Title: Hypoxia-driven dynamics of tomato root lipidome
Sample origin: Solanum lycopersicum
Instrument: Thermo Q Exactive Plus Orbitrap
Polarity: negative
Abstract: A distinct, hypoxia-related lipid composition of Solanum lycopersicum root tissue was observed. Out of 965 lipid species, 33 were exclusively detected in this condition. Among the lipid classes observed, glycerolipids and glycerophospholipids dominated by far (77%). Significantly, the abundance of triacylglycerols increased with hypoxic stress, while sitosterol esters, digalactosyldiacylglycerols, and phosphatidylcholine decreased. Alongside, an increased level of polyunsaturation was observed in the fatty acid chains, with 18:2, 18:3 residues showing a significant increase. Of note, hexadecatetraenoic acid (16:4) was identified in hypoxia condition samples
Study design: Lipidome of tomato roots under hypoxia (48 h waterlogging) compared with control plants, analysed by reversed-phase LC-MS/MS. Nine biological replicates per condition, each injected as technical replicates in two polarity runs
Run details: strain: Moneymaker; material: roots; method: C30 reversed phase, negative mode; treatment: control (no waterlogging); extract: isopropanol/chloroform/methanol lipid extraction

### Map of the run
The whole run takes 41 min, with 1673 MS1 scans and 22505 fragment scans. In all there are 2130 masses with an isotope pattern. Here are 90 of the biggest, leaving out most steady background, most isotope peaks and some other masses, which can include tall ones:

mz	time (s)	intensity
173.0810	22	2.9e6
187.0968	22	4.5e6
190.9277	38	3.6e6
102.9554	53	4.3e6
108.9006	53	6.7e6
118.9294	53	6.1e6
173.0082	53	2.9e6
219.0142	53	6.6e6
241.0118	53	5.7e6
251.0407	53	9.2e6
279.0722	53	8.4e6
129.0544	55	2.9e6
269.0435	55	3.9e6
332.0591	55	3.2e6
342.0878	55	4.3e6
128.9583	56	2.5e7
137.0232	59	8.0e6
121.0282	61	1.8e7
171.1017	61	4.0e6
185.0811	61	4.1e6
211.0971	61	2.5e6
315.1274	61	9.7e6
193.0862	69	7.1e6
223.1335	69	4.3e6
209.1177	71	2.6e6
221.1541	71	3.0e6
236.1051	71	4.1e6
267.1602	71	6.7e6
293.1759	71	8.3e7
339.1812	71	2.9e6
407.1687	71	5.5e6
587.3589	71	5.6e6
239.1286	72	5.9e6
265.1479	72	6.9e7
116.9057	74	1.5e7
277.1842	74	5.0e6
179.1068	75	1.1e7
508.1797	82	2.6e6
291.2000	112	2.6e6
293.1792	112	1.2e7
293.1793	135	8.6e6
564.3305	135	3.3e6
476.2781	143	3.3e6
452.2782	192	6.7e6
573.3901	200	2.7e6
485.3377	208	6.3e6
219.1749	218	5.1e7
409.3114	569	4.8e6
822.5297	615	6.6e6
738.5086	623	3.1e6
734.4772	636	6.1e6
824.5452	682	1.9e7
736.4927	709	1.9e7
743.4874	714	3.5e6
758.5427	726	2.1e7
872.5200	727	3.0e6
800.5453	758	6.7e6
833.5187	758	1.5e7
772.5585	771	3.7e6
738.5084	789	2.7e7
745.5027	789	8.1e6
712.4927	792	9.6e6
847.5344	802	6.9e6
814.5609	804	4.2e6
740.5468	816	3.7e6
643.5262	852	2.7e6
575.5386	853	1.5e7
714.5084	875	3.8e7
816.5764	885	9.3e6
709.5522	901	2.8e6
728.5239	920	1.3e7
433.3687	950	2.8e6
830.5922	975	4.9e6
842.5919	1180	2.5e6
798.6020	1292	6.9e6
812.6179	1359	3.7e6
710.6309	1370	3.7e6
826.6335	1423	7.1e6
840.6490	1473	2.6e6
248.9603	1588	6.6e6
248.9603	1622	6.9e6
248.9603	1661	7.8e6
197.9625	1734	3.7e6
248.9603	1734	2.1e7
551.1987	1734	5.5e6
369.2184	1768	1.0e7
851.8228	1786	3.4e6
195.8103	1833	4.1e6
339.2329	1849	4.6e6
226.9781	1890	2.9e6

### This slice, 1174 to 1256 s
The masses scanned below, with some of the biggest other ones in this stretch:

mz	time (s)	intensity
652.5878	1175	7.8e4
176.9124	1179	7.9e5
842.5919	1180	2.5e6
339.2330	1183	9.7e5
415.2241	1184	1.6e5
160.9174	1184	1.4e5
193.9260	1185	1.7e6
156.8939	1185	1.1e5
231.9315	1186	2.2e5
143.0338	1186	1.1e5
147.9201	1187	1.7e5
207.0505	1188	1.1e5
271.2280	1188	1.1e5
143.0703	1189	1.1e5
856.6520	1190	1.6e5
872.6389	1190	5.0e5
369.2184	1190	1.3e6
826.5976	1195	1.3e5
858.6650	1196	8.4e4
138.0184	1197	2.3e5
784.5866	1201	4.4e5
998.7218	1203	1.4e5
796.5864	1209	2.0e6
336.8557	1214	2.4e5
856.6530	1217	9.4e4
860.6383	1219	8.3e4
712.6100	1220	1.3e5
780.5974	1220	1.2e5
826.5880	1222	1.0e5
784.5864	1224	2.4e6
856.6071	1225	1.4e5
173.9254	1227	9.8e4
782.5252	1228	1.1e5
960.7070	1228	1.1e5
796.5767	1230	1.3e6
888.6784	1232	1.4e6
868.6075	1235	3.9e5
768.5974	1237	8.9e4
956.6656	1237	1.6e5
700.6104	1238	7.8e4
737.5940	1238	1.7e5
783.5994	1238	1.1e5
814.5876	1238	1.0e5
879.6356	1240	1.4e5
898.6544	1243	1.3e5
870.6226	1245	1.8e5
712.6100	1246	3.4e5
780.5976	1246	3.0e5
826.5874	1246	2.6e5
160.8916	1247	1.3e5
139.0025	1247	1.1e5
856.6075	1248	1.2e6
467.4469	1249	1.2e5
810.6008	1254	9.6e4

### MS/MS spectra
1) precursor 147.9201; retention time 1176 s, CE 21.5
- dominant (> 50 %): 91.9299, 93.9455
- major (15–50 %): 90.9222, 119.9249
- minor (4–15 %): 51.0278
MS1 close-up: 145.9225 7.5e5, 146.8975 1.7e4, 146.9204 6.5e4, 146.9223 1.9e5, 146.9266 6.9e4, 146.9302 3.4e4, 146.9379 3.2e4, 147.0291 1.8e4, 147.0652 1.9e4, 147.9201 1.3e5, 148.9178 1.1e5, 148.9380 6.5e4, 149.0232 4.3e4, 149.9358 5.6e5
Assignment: Likely inorganic or metal-containing ion.

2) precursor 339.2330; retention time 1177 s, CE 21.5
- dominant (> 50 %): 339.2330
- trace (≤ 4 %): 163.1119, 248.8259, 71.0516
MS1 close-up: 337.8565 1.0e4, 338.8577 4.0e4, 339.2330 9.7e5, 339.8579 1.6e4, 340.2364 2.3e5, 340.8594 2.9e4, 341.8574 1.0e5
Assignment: Tentatively 2,2`-Methylenebis(6-tert-butyl-p-cresol), Cc1cc(Cc2cc(C)cc(C(C)(C)C)c2O)c(O)c(C(C)(C)C)c1 or a related isomer (C23H32O2, [M-H]-).
Candidates for C23H32O2 [M-H]-, with the chance of each: 2,2`-Methylenebis(6-tert-butyl-p-cresol), Cc1cc(Cc2cc(C)cc(C(C)(C)C)c2O)c(O)c(C(C)(C)C)c1, p=0.41; not listed, p=0.59
Peak assignments: 163.1119: C11H15O-; 339.2330: precursor

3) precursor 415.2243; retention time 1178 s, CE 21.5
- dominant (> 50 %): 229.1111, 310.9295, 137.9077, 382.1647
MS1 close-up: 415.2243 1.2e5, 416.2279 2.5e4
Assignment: Ion formula probably C23H31N2O5-. Much of the strong signal is not assigned to this ion.

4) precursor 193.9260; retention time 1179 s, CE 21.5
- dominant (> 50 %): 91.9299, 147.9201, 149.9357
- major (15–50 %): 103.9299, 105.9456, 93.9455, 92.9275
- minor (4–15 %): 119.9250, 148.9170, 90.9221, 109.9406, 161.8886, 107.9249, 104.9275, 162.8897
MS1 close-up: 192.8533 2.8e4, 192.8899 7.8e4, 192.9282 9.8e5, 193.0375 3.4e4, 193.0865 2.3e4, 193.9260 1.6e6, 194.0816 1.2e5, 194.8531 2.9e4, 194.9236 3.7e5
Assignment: Likely inorganic or metal-containing ion.

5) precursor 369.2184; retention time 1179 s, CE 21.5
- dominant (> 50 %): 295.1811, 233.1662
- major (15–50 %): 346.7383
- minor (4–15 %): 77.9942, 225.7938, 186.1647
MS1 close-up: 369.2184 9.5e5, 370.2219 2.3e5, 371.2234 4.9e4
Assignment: Ion formula probably C22H29N2O3-.
Peak assignments: 233.1662: C14H21N2O-; 295.1811: C19H23N2O-

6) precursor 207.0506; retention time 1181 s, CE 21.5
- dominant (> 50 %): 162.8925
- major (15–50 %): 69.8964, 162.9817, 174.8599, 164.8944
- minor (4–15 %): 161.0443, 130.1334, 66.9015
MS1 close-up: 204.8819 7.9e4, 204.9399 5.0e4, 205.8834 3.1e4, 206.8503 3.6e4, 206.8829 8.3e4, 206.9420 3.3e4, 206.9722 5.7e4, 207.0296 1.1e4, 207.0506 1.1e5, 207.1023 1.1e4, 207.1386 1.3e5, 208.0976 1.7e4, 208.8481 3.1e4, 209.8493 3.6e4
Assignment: Likely inorganic or metal-containing ion. The spectrum may be mixed.

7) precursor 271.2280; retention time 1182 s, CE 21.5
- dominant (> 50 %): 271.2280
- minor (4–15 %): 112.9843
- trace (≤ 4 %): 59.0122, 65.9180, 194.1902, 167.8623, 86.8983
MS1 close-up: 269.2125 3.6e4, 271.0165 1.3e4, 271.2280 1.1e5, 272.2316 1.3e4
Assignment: Ion formula probably C16H31O3-. This scan alone may not settle the call.

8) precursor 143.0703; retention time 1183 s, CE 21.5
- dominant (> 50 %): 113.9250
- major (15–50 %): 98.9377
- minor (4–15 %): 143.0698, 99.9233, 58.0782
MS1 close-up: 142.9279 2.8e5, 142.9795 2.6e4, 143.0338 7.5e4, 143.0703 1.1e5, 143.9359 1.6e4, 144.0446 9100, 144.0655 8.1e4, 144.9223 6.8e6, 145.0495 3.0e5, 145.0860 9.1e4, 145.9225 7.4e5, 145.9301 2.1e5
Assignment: Likely inorganic or metal-containing ion. The spectrum may be mixed.

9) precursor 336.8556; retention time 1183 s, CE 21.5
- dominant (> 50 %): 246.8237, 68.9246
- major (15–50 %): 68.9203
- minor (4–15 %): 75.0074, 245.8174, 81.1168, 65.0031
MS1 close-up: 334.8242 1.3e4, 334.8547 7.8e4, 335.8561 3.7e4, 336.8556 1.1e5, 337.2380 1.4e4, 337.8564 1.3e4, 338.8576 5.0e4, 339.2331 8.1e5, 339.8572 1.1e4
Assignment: Likely inorganic or metal-containing ion.

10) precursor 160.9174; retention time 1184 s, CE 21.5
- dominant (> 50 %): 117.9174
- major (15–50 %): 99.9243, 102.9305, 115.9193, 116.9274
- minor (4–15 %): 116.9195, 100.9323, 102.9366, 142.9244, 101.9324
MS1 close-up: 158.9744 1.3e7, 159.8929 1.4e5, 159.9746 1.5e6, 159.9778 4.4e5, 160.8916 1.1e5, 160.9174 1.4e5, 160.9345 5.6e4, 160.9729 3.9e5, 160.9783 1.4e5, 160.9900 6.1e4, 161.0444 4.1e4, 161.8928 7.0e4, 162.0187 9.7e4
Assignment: Likely inorganic or metal-containing ion. The spectrum may be mixed.

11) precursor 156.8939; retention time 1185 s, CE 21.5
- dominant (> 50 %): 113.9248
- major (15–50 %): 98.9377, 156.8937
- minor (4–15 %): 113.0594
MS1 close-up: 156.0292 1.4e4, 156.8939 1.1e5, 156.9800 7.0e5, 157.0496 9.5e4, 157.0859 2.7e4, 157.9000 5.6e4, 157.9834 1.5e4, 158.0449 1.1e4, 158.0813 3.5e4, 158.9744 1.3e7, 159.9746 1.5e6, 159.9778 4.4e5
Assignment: Likely inorganic or metal-containing ion. The spectrum may be mixed.

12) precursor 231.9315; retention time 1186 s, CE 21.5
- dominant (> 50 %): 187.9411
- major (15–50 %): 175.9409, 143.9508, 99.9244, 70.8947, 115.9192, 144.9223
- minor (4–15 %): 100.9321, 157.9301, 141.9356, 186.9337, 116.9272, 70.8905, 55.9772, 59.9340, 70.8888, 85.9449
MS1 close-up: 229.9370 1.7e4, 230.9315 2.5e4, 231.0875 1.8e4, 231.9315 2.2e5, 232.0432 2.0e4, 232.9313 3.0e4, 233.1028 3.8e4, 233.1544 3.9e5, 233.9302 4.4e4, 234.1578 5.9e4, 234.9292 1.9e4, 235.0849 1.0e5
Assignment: Likely inorganic or metal-containing ion.

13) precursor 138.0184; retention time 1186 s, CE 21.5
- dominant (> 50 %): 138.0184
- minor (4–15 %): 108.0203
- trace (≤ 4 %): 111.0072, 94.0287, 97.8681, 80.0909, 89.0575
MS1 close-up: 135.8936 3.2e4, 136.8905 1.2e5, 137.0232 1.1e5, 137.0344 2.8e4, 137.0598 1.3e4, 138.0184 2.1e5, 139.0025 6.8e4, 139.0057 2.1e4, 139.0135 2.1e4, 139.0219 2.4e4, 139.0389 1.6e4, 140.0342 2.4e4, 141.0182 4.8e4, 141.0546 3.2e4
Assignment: Likely inorganic or metal-containing ion. This scan alone may not settle the call.

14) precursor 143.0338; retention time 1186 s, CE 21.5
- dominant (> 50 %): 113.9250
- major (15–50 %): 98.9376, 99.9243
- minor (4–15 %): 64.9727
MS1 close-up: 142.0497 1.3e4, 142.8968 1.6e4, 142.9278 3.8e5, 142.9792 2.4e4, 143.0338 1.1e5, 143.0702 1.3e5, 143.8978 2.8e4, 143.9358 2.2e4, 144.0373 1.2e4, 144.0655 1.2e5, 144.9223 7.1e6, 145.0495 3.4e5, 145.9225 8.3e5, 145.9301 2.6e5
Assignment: Likely inorganic or metal-containing ion. The spectrum may be mixed.

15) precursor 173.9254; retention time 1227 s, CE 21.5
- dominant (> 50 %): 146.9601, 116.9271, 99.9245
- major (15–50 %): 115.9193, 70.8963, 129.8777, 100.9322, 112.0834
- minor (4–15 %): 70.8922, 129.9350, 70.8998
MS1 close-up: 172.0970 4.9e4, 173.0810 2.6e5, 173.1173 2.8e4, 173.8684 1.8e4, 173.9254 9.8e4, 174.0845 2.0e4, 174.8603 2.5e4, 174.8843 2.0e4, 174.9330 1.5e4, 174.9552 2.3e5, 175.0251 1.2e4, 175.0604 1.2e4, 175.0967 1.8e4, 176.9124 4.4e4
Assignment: Likely inorganic or metal-containing ion.

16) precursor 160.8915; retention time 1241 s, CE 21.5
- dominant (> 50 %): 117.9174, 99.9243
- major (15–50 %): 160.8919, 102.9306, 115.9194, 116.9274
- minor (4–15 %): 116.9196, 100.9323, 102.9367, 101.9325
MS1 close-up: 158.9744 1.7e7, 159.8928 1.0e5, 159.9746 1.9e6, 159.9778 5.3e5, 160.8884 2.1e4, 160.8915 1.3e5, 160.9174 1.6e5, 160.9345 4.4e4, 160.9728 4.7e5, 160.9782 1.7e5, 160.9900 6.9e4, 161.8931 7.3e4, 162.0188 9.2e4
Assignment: Likely inorganic or metal-containing ion. The spectrum may be mixed.

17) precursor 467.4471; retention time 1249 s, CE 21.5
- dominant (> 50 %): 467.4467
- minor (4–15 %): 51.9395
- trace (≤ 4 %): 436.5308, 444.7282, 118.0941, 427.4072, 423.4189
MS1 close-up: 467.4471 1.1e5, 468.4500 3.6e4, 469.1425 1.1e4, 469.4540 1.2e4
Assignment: Ion formula probably C30H59O3-.

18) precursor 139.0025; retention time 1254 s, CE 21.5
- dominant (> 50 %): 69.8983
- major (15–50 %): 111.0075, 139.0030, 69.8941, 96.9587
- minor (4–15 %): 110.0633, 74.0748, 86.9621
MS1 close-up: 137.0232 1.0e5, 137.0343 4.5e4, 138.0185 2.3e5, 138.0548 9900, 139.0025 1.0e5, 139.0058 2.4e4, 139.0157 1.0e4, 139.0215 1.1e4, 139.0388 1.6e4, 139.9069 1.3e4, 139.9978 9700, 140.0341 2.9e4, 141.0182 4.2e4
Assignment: Likely inorganic or metal-containing ion.

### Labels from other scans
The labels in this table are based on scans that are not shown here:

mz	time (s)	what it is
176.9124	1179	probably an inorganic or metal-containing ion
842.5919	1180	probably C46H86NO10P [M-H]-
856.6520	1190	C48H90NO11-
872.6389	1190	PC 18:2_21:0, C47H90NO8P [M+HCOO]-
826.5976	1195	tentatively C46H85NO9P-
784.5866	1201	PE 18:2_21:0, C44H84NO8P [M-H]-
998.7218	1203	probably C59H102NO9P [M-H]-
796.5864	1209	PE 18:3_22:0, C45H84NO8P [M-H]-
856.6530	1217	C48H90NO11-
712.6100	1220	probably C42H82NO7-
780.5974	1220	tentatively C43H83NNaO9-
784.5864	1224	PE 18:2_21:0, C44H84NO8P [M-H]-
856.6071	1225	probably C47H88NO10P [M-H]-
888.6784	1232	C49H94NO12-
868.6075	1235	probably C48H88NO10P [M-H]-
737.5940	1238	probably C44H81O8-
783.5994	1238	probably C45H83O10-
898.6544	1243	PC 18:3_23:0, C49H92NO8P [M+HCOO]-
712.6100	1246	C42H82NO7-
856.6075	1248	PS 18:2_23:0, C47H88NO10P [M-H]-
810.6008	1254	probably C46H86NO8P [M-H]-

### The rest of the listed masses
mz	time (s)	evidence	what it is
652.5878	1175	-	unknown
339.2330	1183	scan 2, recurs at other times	tentatively 2,2`-Methylenebis(6-tert-butyl-p-cresol) or an isomer, C23H32O2 [M-H]-, usually a lab contaminant (perhaps background, or a peak's tail)
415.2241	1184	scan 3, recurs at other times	tentatively C23H31N2O5- (the spectrum may be mixed) (perhaps background, or a peak's tail)
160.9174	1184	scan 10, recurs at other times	probably an inorganic or metal-containing ion (perhaps background, or a peak's tail)
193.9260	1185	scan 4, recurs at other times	probably an inorganic or metal-containing ion (perhaps background, or a peak's tail)
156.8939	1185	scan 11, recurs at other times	probably an inorganic or metal-containing ion (perhaps background, or a peak's tail)
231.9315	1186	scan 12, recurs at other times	probably an inorganic or metal-containing ion (perhaps background, or a peak's tail)
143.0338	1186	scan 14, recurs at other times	probably an inorganic or metal-containing ion (perhaps background, or a peak's tail)
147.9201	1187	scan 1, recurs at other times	probably an inorganic or metal-containing ion (perhaps background, or a peak's tail)
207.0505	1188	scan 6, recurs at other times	probably an inorganic or metal-containing ion (perhaps background, or a peak's tail)
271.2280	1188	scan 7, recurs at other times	tentatively C16H31O3- (perhaps background, or a peak's tail)
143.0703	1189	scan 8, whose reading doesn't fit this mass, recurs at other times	unknown (perhaps background, or a peak's tail)
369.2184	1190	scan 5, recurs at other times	tentatively C22H29N2O3- (perhaps background, or a peak's tail)
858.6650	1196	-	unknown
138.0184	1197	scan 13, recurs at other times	probably an inorganic or metal-containing ion (perhaps background, or a peak's tail)
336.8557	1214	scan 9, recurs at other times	probably an inorganic or metal-containing ion (perhaps background, or a peak's tail)
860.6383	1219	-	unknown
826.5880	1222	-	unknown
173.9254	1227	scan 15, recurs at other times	probably an inorganic or metal-containing ion (perhaps background, or a peak's tail)
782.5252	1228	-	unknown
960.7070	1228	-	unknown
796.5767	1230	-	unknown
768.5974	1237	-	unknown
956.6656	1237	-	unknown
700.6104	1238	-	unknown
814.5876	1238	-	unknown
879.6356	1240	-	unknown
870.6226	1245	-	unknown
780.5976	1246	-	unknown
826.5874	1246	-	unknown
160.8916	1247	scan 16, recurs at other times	probably an inorganic or metal-containing ion (perhaps background, or a peak's tail)
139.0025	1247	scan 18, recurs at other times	probably an inorganic or metal-containing ion (perhaps background, or a peak's tail)
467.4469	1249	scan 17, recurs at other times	tentatively C30H59O3- (perhaps background, or a peak's tail)